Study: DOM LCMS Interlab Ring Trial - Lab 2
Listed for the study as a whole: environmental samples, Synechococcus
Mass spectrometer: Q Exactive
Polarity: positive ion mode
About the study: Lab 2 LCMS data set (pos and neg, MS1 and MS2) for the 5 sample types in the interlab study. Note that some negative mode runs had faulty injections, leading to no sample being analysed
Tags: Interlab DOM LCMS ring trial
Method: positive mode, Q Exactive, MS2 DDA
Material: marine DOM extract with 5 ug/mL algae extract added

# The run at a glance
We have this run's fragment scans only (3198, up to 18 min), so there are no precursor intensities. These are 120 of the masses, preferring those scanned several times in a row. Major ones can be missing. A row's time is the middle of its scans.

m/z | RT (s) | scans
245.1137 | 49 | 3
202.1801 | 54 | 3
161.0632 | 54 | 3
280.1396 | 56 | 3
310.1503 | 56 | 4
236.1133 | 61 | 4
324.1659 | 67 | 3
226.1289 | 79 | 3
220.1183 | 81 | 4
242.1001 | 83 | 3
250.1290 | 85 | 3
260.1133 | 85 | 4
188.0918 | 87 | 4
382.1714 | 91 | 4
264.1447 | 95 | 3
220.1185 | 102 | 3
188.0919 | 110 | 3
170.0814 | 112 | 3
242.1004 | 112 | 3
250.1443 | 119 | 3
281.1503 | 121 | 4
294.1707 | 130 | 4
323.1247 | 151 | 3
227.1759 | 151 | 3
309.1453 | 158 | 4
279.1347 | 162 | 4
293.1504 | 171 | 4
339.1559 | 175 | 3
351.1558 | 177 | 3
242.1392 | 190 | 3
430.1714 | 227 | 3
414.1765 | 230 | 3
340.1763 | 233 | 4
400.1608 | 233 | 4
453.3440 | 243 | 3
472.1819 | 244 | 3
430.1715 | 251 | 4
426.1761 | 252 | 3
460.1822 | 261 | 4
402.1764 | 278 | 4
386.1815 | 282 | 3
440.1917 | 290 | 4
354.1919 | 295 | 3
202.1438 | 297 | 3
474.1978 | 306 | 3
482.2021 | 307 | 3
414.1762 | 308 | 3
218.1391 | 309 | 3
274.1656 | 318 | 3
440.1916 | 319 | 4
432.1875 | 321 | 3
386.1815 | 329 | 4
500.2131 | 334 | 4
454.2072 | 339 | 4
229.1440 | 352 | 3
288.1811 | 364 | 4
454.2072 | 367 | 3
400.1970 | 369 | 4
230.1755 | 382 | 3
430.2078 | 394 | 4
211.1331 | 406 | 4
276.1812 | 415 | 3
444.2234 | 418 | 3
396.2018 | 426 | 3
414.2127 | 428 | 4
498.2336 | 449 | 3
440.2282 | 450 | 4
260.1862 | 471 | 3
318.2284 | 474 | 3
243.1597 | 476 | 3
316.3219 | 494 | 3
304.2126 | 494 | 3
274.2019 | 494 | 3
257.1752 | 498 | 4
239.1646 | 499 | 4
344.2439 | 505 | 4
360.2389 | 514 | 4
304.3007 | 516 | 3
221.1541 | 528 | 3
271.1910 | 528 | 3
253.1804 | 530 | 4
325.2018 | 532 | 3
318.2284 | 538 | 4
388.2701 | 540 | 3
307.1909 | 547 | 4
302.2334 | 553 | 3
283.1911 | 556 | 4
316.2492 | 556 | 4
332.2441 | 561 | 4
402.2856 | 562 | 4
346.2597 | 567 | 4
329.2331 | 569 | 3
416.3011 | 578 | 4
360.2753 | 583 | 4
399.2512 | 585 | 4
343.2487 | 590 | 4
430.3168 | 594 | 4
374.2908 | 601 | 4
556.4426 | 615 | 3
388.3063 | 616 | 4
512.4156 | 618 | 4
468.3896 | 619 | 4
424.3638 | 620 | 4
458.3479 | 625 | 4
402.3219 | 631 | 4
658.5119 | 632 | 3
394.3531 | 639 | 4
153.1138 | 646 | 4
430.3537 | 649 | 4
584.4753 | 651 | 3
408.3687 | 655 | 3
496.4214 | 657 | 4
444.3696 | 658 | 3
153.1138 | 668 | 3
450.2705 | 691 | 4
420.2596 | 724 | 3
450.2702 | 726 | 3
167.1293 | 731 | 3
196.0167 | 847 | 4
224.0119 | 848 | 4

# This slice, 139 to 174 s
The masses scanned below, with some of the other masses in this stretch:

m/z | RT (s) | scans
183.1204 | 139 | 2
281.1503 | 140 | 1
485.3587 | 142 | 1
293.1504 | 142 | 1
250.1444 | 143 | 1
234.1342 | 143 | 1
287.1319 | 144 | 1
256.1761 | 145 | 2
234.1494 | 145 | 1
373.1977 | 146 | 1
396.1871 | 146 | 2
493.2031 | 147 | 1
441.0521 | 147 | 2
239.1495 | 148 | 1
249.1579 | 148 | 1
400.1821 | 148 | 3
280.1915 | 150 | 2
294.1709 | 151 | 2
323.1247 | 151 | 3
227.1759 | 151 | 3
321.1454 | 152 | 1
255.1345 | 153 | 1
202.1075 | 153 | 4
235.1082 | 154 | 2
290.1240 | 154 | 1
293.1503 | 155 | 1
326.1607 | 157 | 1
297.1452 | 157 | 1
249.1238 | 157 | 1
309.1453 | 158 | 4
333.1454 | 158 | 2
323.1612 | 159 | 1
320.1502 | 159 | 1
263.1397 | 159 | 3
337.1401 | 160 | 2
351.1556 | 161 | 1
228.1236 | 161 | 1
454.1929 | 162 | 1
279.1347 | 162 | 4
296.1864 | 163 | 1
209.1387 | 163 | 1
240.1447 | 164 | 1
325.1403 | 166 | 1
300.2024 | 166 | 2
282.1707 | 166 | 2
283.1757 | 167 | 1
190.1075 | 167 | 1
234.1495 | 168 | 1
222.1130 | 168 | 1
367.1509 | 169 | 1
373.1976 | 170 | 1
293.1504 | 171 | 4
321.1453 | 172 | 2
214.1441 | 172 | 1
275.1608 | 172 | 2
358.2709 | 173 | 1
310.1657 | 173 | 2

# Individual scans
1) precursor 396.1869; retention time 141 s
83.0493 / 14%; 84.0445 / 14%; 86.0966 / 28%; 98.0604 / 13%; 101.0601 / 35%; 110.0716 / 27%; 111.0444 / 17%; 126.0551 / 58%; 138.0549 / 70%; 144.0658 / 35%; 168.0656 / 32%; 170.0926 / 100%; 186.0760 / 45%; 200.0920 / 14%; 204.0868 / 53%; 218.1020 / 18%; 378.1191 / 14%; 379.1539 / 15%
C16H30NO10+; most likely C16H29NO10 as [M+H]+. No structure assigned. A better scan would help confirm this.
Fragment ions:
- m/z 218.1020 C9H16NO5+
- m/z 204.0868 C8H14NO5+
- m/z 200.0920 C9H14NO4+
- m/z 186.0760 C8H12NO4+
- m/z 168.0656 C8H10NO3+
- m/z 144.0658 C6H10NO3+
- m/z 138.0549 C7H8NO2+
- m/z 126.0551 C6H8NO2+
- m/z 111.0444 C6H7O2+
- m/z 101.0601 C5H9O2+
- m/z 98.0604 C5H8NO+
- m/z 86.0966 C5H12N+
- m/z 84.0445 C4H6NO+
- m/z 83.0493 C5H7O+

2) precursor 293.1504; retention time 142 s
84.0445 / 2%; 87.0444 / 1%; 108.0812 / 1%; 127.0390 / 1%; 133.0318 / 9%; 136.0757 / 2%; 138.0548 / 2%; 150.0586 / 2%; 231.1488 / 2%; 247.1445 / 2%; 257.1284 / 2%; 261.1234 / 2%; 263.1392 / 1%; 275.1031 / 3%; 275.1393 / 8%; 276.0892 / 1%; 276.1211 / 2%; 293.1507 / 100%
Ion formula C15H21N2O4+; adduct and structure open. A better scan would help confirm this.
Fragment ions:
- m/z 293.1507 C15H21N2O4+ precursor
- m/z 275.1393 C15H19N2O3+
- m/z 263.1392 C14H19N2O3+
- m/z 261.1234 C14H17N2O3+
- m/z 257.1284 C15H17N2O2+
- m/z 247.1445 C14H19N2O2+
- m/z 231.1488 C14H19N2O+
- m/z 138.0548 C7H8NO2+
- m/z 136.0757 C8H10NO+
- m/z 127.0390 C6H7O3+
- m/z 108.0812 C7H10N+
- m/z 87.0444 C4H7O2+
- m/z 84.0445 C4H6NO+

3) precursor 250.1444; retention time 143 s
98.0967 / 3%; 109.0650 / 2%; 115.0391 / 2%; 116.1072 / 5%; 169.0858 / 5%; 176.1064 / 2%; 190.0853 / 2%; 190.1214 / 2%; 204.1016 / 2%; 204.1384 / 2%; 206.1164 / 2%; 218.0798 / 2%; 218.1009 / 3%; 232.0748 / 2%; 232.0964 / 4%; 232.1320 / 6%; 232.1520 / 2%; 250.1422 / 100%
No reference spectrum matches. No formula scored well. Mass differences fit CH2O2 to 204.1384, C2H6O to 204.1016. Low-mass fragments fit 116.1072 C6H14NO+, 115.0391 C5H7O3+, 109.0650 C7H9O+, 98.0967 C6H12N+.

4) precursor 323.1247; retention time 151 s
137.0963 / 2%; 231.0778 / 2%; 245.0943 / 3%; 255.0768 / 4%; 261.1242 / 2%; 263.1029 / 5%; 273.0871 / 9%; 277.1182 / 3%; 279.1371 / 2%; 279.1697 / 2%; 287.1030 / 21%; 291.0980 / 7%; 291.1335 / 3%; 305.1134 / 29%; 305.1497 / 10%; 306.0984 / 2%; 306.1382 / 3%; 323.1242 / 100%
C15H19N2O6+; most likely C15H18N2O6 as [M+H]+. No structure assigned.
Fragment ions:
- m/z 323.1242 C15H19N2O6+ precursor
- m/z 306.0984 C15H16NO6+
- m/z 305.1134 C15H17N2O5+
- m/z 291.0980 C14H15N2O5+
- m/z 287.1030 C15H15N2O4+
- m/z 277.1182 C14H17N2O4+
- m/z 273.0871 C14H13N2O4+
- m/z 263.1029 C13H15N2O4+
- m/z 261.1242 C14H17N2O3+
- m/z 255.0768 C14H11N2O3+
- m/z 137.0963 C9H13O+

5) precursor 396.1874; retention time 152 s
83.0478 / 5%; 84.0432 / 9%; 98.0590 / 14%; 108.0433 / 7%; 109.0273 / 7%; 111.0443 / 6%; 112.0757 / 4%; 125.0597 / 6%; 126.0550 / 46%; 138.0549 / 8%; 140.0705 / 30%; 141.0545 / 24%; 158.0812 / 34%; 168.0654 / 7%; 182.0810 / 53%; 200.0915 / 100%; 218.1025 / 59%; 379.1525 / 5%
C16H30NO10+; most likely C16H29NO10 as [M+H]+. No structure assigned. Likely class: Organooxygen compounds.
Fragment ions:
- m/z 218.1025 C9H16NO5+
- m/z 200.0915 C9H14NO4+
- m/z 182.0810 C9H12NO3+
- m/z 168.0654 C8H10NO3+
- m/z 158.0812 C7H12NO3+
- m/z 141.0545 C7H9O3+
- m/z 140.0705 C7H10NO2+
- m/z 138.0549 C7H8NO2+
- m/z 126.0550 C6H8NO2+
- m/z 125.0597 C7H9O2+
- m/z 112.0757 C6H10NO+
- m/z 111.0443 C6H7O2+

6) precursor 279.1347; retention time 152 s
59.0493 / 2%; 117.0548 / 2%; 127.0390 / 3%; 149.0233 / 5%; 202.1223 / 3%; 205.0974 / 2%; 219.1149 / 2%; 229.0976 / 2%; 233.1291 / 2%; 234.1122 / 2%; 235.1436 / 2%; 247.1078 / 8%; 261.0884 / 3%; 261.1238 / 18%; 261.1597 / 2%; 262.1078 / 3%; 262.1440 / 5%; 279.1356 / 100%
Ion formula probably C14H19N2O4+.
Fragment ions:
- m/z 279.1356 C14H19N2O4+ precursor
- m/z 262.1078 C14H16NO4+
- m/z 261.1238 C14H17N2O3+
- m/z 247.1078 C13H15N2O3+
- m/z 235.1436 C13H19N2O2+
- m/z 234.1122 C13H16NO3+
- m/z 233.1291 C13H17N2O2+
- m/z 229.0976 C13H13N2O2+
- m/z 205.0974 C11H13N2O2+
- m/z 202.1223 C13H16NO+
- m/z 149.0233 C8H5O3+
- m/z 127.0390 C6H7O3+
- m/z 117.0548 C5H9O3+
- m/z 59.0493 C3H7O+

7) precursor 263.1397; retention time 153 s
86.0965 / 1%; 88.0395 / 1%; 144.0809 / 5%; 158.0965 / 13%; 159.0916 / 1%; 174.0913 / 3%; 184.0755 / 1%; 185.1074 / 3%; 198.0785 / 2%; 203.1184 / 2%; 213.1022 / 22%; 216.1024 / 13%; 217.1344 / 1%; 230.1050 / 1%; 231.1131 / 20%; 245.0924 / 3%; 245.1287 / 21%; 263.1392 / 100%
Ion formula C14H19N2O3+; adduct and structure open.
Fragment ions:
- m/z 263.1392 C14H19N2O3+ precursor
- m/z 245.1287 C14H17N2O2+
- m/z 231.1131 C13H15N2O2+
- m/z 217.1344 C13H17N2O+
- m/z 216.1024 C13H14NO2+
- m/z 213.1022 C13H13N2O+
- m/z 203.1184 C12H15N2O+
- m/z 185.1074 C12H13N2+
- m/z 184.0755 C12H10NO+
- m/z 174.0913 C11H12NO+
- m/z 159.0916 C10H11N2+
- m/z 158.0965 C11H12N+
- m/z 144.0809 C10H10N+
- m/z 88.0395 C3H6NO2+
- m/z 86.0965 C5H12N+

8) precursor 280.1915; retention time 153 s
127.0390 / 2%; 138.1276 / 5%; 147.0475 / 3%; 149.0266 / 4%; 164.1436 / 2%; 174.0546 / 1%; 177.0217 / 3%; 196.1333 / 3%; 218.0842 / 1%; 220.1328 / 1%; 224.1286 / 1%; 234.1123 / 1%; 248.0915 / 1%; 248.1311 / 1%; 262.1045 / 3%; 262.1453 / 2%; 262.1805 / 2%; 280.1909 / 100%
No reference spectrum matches. No formula scored well. Mass differences fit H2O to 262.1805, C4H8 to 224.1286. Low-mass fragments fit 164.1436 C11H18N+, 138.1276 C9H16N+, 127.0390 C6H7O3+.

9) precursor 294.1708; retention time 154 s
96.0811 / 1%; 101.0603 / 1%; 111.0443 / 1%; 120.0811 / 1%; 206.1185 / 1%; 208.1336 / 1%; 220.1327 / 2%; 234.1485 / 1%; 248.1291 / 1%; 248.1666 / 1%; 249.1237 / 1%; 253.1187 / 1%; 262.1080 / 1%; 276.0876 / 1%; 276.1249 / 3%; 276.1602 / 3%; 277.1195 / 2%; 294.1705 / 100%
Ion formula C16H24NO4+; adduct and structure open.
Fragment ions:
- m/z 294.1705 C16H24NO4+ precursor
- m/z 276.1602 C16H22NO3+
- m/z 248.1291 C14H18NO3+
- m/z 234.1485 C14H20NO2+
- m/z 220.1327 C13H18NO2+
- m/z 208.1336 C12H18NO2+
- m/z 206.1185 C12H16NO2+
- m/z 120.0811 C8H10N+
- m/z 111.0443 C6H7O2+
- m/z 101.0603 C5H9O2+
- m/z 96.0811 C6H10N+

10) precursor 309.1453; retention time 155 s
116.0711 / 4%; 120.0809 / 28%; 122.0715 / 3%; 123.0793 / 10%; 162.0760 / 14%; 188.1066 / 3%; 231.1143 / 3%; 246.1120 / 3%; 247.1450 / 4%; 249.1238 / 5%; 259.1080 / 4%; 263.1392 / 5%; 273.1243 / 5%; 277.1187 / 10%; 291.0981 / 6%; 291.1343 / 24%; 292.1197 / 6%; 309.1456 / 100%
Ion formula C15H21N2O5+; adduct and structure open. Likely class: Carboxylic acids and derivatives.
Fragment ions:
- m/z 309.1456 C15H21N2O5+ precursor
- m/z 292.1197 C15H18NO5+
- m/z 291.1343 C15H19N2O4+
- m/z 277.1187 C14H17N2O4+
- m/z 273.1243 C15H17N2O3+
- m/z 263.1392 C14H19N2O3+
- m/z 259.1080 C14H15N2O3+
- m/z 249.1238 C13H17N2O3+
- m/z 247.1450 C14H19N2O2+
- m/z 246.1120 C14H16NO3+
- m/z 188.1066 C12H14NO+
- m/z 162.0760 C6H12NO4+
- m/z 120.0809 C8H10N+
- m/z 116.0711 C5H10NO2+

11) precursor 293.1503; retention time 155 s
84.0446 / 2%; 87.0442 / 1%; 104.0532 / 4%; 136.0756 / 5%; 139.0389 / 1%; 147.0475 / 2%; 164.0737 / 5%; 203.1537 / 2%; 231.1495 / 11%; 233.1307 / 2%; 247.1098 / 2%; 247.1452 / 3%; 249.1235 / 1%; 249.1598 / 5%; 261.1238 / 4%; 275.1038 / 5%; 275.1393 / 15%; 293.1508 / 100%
Ion formula probably C15H21N2O4+.
Fragment ions:
- m/z 293.1508 C15H21N2O4+ precursor
- m/z 275.1393 C15H19N2O3+
- m/z 261.1238 C14H17N2O3+
- m/z 249.1598 C14H21N2O2+
- m/z 249.1235 C13H17N2O3+
- m/z 247.1452 C14H19N2O2+
- m/z 231.1495 C14H19N2O+
- m/z 203.1537 C13H19N2+
- m/z 139.0389 C7H7O3+
- m/z 136.0756 C8H10NO+
- m/z 87.0442 C4H7O2+
- m/z 84.0446 C4H6NO+

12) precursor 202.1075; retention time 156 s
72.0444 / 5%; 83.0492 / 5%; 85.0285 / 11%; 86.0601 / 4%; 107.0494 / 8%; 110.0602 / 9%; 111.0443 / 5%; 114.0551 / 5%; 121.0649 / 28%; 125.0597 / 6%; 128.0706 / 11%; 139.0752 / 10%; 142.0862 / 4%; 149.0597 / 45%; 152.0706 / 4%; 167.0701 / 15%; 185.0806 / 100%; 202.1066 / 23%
Ion formula C9H16NO4+; adduct and structure open.
Fragment ions:
- m/z 202.1066 C9H16NO4+ precursor
- m/z 185.0806 C9H13O4+
- m/z 167.0701 C9H11O3+
- m/z 149.0597 C9H9O2+
- m/z 139.0752 C8H11O2+
- m/z 128.0706 C6H10NO2+
- m/z 125.0597 C7H9O2+
- m/z 121.0649 C8H9O+
- m/z 114.0551 C5H8NO2+
- m/z 111.0443 C6H7O2+
- m/z 110.0602 C6H8NO+
- m/z 107.0494 C7H7O+
- m/z 86.0601 C4H8NO+
- m/z 85.0285 C4H5O2+
- m/z 83.0492 C5H7O+
- m/z 72.0444 C3H6NO+

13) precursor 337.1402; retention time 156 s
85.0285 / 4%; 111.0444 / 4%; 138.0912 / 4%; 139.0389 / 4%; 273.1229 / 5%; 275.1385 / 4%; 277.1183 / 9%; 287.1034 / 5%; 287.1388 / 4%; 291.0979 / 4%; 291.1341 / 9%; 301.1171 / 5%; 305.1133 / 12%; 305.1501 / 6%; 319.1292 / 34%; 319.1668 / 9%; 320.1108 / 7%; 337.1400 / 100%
Ion formula probably C16H21N2O6+.
Fragment ions:
- m/z 337.1400 C16H21N2O6+ precursor
- m/z 319.1292 C16H19N2O5+
- m/z 305.1133 C15H17N2O5+
- m/z 291.1341 C15H19N2O4+
- m/z 291.0979 C14H15N2O5+
- m/z 287.1034 C15H15N2O4+
- m/z 277.1183 C14H17N2O4+
- m/z 275.1385 C15H19N2O3+
- m/z 273.1229 C15H17N2O3+
- m/z 139.0389 C7H7O3+
- m/z 138.0912 C8H12NO+
- m/z 111.0444 C6H7O2+
- m/z 85.0285 C4H5O2+

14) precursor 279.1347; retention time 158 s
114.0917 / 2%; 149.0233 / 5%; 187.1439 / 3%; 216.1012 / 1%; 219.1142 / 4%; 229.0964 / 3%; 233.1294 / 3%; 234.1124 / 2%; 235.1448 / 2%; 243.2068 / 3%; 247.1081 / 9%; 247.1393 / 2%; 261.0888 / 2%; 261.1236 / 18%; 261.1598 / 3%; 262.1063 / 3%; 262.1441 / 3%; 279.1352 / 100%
Ion formula probably C14H19N2O4+.
Fragment ions:
- m/z 279.1352 C14H19N2O4+ precursor
- m/z 261.1236 C14H17N2O3+
- m/z 247.1081 C13H15N2O3+
- m/z 235.1448 C13H19N2O2+
- m/z 234.1124 C13H16NO3+
- m/z 233.1294 C13H17N2O2+
- m/z 229.0964 C13H13N2O2+
- m/z 216.1012 C13H14NO2+
- m/z 149.0233 C8H5O3+
- m/z 114.0917 C6H12NO+

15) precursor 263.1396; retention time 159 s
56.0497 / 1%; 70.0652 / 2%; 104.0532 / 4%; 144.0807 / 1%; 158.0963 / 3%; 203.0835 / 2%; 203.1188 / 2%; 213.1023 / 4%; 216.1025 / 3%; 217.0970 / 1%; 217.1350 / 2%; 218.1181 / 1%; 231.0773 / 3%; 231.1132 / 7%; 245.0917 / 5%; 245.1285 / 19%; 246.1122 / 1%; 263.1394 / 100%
Ion formula C14H19N2O3+; adduct and structure open.
Fragment ions:
- m/z 263.1394 C14H19N2O3+ precursor
- m/z 246.1122 C14H16NO3+
- m/z 245.1285 C14H17N2O2+
- m/z 231.1132 C13H15N2O2+
- m/z 218.1181 C13H16NO2+
- m/z 217.0970 C12H13N2O2+
- m/z 216.1025 C13H14NO2+
- m/z 213.1023 C13H13N2O+
- m/z 203.1188 C12H15N2O+
- m/z 158.0963 C11H12N+
- m/z 144.0807 C10H10N+
- m/z 70.0652 C4H8N+
- m/z 56.0497 C3H6N+

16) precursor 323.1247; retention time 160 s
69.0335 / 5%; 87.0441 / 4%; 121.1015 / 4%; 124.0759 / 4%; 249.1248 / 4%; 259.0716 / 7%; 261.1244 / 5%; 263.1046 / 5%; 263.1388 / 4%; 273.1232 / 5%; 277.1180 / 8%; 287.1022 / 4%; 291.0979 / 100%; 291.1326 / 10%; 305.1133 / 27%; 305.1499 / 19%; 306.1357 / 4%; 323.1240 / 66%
Ion formula C15H19N2O6+; adduct and structure open.
Fragment ions:
- m/z 323.1240 C15H19N2O6+ precursor
- m/z 305.1133 C15H17N2O5+
- m/z 291.0979 C14H15N2O5+
- m/z 287.1022 C15H15N2O4+
- m/z 277.1180 C14H17N2O4+
- m/z 261.1244 C14H17N2O3+
- m/z 259.0716 C13H11N2O4+
- m/z 69.0335 C4H5O+

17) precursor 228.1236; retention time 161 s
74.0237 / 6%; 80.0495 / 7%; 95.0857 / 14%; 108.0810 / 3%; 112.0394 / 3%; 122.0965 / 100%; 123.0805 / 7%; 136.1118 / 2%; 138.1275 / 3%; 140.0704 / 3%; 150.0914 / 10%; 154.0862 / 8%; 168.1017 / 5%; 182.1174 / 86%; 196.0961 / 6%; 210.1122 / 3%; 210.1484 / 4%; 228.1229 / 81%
C11H18NO4+; most likely C11H17NO4 as [M+H]+. No structure assigned. Likely class: Carboxylic acids and derivatives.
Chance of each structure for C11H17NO4 [M+H]+:
- C=C(C)C1CNC(C(=O)O)C1CC(=O)OC (in silico) 15%
- something else 85%
Fragment ions:
- m/z 228.1229 C11H18NO4+ precursor
- m/z 196.0961 C10H14NO3+
- m/z 182.1174 C10H16NO2+
- m/z 168.1017 C9H14NO2+
- m/z 154.0862 C8H12NO2+
- m/z 150.0914 C9H12NO+
- m/z 122.0965 C8H12N+
- m/z 95.0857 C7H11+
- m/z 80.0495 C5H6N+
- m/z 74.0237 C2H4NO2+

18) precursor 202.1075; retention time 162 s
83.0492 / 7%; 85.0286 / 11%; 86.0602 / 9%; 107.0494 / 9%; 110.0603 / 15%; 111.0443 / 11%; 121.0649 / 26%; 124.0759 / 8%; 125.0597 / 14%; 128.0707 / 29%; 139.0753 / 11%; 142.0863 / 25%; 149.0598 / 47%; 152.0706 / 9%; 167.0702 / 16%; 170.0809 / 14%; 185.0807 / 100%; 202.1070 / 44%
Ion formula C9H16NO4+; adduct and structure open.
Fragment ions:
- m/z 202.1070 C9H16NO4+ precursor
- m/z 185.0807 C9H13O4+
- m/z 170.0809 C8H12NO3+
- m/z 167.0702 C9H11O3+
- m/z 152.0706 C8H10NO2+
- m/z 149.0598 C9H9O2+
- m/z 142.0863 C7H12NO2+
- m/z 139.0753 C8H11O2+
- m/z 128.0707 C6H10NO2+
- m/z 125.0597 C7H9O2+
- m/z 124.0759 C7H10NO+
- m/z 121.0649 C8H9O+
- m/z 111.0443 C6H7O2+
- m/z 110.0603 C6H8NO+
- m/z 107.0494 C7H7O+
- m/z 86.0602 C4H8NO+
- m/z 85.0286 C4H5O2+
- m/z 83.0492 C5H7O+

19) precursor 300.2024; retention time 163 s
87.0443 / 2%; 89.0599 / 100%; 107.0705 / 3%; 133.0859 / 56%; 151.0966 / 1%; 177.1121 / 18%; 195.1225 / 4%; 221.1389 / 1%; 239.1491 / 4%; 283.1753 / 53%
C12H26O7, seen as [M+NH4]+; assigned to Hexaethylene glycol, OCCOCCOCCOCCOCCOCCO. Likely class: Organooxygen compounds.
Chance of each structure for C12H26O7 [M+NH4]+:
- Hexaethylene glycol, OCCOCCOCCOCCOCCOCCO 95%
- something else 5%
Fragment ions:
- m/z 283.1753 C12H27O7+
- m/z 133.0859 C6H13O3+ from *CCOCCOCCO
- m/z 89.0599 C4H9O2+ from *CCOCCO

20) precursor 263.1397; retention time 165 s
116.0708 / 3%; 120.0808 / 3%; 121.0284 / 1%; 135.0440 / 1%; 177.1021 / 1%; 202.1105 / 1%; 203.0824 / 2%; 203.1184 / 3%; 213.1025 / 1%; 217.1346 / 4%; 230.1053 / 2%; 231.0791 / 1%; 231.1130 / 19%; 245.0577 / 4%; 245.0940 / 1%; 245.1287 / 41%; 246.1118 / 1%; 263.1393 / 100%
Ion formula C14H19N2O3+; adduct and structure open.
Fragment ions:
- m/z 263.1393 C14H19N2O3+ precursor
- m/z 245.1287 C14H17N2O2+
- m/z 231.1130 C13H15N2O2+
- m/z 217.1346 C13H17N2O+
- m/z 203.1184 C12H15N2O+
- m/z 203.0824 C11H11N2O2+
- m/z 120.0808 C8H10N+
- m/z 116.0708 C5H10NO2+

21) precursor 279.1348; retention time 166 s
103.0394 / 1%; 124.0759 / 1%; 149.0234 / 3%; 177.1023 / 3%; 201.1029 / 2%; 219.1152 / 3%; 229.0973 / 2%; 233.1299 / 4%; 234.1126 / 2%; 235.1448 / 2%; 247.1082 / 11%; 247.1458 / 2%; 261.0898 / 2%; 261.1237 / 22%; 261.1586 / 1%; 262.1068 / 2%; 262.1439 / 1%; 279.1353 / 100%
Ion formula C14H19N2O4+; adduct and structure open. May be an in-source fragment.
Fragment ions:
- m/z 279.1353 C14H19N2O4+ precursor
- m/z 262.1068 C14H16NO4+
- m/z 261.1237 C14H17N2O3+
- m/z 247.1082 C13H15N2O3+
- m/z 235.1448 C13H19N2O2+
- m/z 234.1126 C13H16NO3+
- m/z 229.0973 C13H13N2O2+
- m/z 201.1029 C12H13N2O+
- m/z 177.1023 C10H13N2O+
- m/z 149.0234 C8H5O3+
- m/z 124.0759 C7H10NO+
- m/z 103.0394 C4H7O3+

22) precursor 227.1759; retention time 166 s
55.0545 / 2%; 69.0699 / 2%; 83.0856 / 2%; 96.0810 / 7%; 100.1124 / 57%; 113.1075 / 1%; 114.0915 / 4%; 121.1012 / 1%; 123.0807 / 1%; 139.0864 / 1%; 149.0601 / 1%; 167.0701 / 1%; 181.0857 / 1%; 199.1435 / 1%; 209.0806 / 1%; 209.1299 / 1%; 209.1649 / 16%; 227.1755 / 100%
Ion formula C12H23N2O2+; adduct and structure open.
Fragment ions:
- m/z 227.1755 C12H23N2O2+ precursor
- m/z 209.1649 C12H21N2O+
- m/z 114.0915 C6H12NO+
- m/z 100.1124 C6H14N+
- m/z 96.0810 C6H10N+
- m/z 83.0856 C6H11+

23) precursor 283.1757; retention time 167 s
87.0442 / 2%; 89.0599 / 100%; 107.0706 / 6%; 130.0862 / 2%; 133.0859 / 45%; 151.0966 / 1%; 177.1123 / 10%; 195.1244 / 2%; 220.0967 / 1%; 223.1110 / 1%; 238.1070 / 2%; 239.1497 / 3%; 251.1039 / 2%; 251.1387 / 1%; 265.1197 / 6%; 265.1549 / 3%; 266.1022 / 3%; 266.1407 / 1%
Appears at about the same time as scan 19, and together they fit one molecule, C12H26O7, as [M+NH4]+ there and [M+H]+ here. C12H26O7, seen as [M+H]+. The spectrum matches Hexaethylene glycol, OCCOCCOCCOCCOCCOCCO (MSI level 2). (Organooxygen compounds).
Fragment ions:
- m/z 239.1497 C10H23O6+
- m/z 177.1123 C8H17O4+ from *CCOCCOCCOCCO
- m/z 151.0966 C6H15O4+ from *OCCOCCOCCO
- m/z 133.0859 C6H13O3+ from *CCOCCOCCO
- m/z 89.0599 C4H9O2+ from *CCOCCO
- m/z 87.0442 C4H7O2+

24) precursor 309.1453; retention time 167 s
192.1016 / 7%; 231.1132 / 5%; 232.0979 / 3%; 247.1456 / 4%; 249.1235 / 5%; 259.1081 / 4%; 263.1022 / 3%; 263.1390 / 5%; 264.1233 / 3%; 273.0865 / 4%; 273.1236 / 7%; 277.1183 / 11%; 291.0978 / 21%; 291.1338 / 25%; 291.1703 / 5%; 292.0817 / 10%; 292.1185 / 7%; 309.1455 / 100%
Ion formula C15H21N2O5+; adduct and structure open.
Fragment ions:
- m/z 309.1455 C15H21N2O5+ precursor
- m/z 292.1185 C15H18NO5+
- m/z 291.1338 C15H19N2O4+
- m/z 277.1183 C14H17N2O4+
- m/z 273.1236 C15H17N2O3+
- m/z 264.1233 C14H18NO4+
- m/z 263.1390 C14H19N2O3+
- m/z 263.1022 C13H15N2O4+
- m/z 259.1081 C14H15N2O3+
- m/z 249.1235 C13H17N2O3+
- m/z 232.0979 C13H14NO3+
- m/z 231.1132 C13H15N2O2+
- m/z 192.1016 C11H14NO2+

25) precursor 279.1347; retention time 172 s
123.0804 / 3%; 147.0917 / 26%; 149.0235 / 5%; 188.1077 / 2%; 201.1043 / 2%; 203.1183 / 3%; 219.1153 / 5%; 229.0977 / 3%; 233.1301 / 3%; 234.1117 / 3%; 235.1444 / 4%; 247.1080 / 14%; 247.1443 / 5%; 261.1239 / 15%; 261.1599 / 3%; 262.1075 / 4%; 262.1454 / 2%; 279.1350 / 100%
Ion formula C14H19N2O4+; adduct and structure open.
Fragment ions:
- m/z 279.1350 C14H19N2O4+ precursor
- m/z 262.1075 C14H16NO4+
- m/z 261.1239 C14H17N2O3+
- m/z 247.1080 C13H15N2O3+
- m/z 235.1444 C13H19N2O2+
- m/z 234.1117 C13H16NO3+
- m/z 229.0977 C13H13N2O2+
- m/z 203.1183 C12H15N2O+
- m/z 188.1077 C12H14NO+
- m/z 149.0235 C8H5O3+
- m/z 147.0917 C9H11N2+

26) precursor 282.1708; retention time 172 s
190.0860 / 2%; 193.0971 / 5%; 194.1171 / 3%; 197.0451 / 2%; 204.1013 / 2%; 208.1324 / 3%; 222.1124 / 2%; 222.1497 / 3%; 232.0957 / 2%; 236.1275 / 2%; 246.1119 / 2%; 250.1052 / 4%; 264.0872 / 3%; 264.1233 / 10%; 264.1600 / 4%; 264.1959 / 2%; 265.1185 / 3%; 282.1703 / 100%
C15H24NO4+; most likely C15H23NO4 as [M+H]+. No structure assigned.

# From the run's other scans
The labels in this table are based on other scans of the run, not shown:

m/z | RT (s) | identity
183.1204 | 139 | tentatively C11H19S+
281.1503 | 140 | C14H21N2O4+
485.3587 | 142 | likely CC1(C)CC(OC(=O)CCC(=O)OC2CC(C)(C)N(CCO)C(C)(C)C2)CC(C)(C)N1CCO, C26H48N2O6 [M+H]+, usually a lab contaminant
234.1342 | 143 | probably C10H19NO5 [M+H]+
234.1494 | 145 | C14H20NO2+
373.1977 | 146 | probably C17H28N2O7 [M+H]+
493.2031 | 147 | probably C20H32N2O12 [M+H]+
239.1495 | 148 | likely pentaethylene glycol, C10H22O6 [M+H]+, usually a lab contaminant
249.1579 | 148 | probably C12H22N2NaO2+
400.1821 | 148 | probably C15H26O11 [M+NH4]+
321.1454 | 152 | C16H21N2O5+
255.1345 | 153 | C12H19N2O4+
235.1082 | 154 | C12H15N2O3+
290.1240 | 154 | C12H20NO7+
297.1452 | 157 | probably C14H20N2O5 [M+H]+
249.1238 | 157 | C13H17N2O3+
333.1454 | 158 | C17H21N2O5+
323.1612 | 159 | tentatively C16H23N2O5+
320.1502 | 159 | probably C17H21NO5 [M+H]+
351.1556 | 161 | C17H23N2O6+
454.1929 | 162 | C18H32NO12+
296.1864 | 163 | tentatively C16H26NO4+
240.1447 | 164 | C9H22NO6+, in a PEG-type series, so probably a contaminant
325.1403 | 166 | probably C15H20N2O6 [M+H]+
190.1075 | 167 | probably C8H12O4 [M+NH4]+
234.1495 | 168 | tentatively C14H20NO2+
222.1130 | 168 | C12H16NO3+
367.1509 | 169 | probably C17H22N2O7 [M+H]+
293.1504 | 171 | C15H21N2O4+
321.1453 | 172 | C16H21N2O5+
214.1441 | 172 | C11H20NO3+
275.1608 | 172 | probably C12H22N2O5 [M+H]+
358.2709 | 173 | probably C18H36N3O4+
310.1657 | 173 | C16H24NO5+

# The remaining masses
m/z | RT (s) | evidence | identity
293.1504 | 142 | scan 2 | probably C15H21N2O4+
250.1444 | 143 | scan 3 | unlabelled
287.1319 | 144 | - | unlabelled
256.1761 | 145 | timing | probably [M+NH4]+ of the molecule that gives 239.1495 (likely pentaethylene glycol), usually a lab contaminant
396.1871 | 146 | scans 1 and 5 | probably C16H29NO10 [M+H]+
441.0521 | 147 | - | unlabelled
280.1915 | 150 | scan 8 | unlabelled
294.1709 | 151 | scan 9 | C16H24NO4+
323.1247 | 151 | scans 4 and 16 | probably C15H18N2O6 [M+H]+
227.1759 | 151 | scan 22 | C12H23N2O2+
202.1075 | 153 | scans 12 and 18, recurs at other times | C9H16NO4+ (perhaps background, or a peak's tail)
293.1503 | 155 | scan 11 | tentatively C15H21N2O4+
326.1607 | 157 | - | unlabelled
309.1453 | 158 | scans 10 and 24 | C15H21N2O5+
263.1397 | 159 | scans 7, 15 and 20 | C14H19N2O3+
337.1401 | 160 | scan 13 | tentatively C16H21N2O6+
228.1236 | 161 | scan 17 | probably C11H17NO4 [M+H]+
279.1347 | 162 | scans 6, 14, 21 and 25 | tentatively C14H19N2O4+
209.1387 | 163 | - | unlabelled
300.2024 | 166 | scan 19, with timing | probably [M+NH4]+ of the molecule that gives 283.1757 (putatively Hexaethylene glycol), usually a lab contaminant
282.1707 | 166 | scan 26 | probably C15H23NO4 [M+H]+
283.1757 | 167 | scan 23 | putatively Hexaethylene glycol, C12H26O7 [M+H]+, usually a lab contaminant
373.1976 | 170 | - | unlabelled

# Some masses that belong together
- At 148 s, 2 masses probably come from one molecule, likely pentaethylene glycol (C10H22O6), usually a lab contaminant: 239.1495 [M+H]+ and 256.1761 [M+NH4]+.
- At 167 s, 2 masses probably come from one molecule, putatively Hexaethylene glycol (C12H26O7), usually a lab contaminant: 283.1757 [M+H]+ and 300.2024 [M+NH4]+.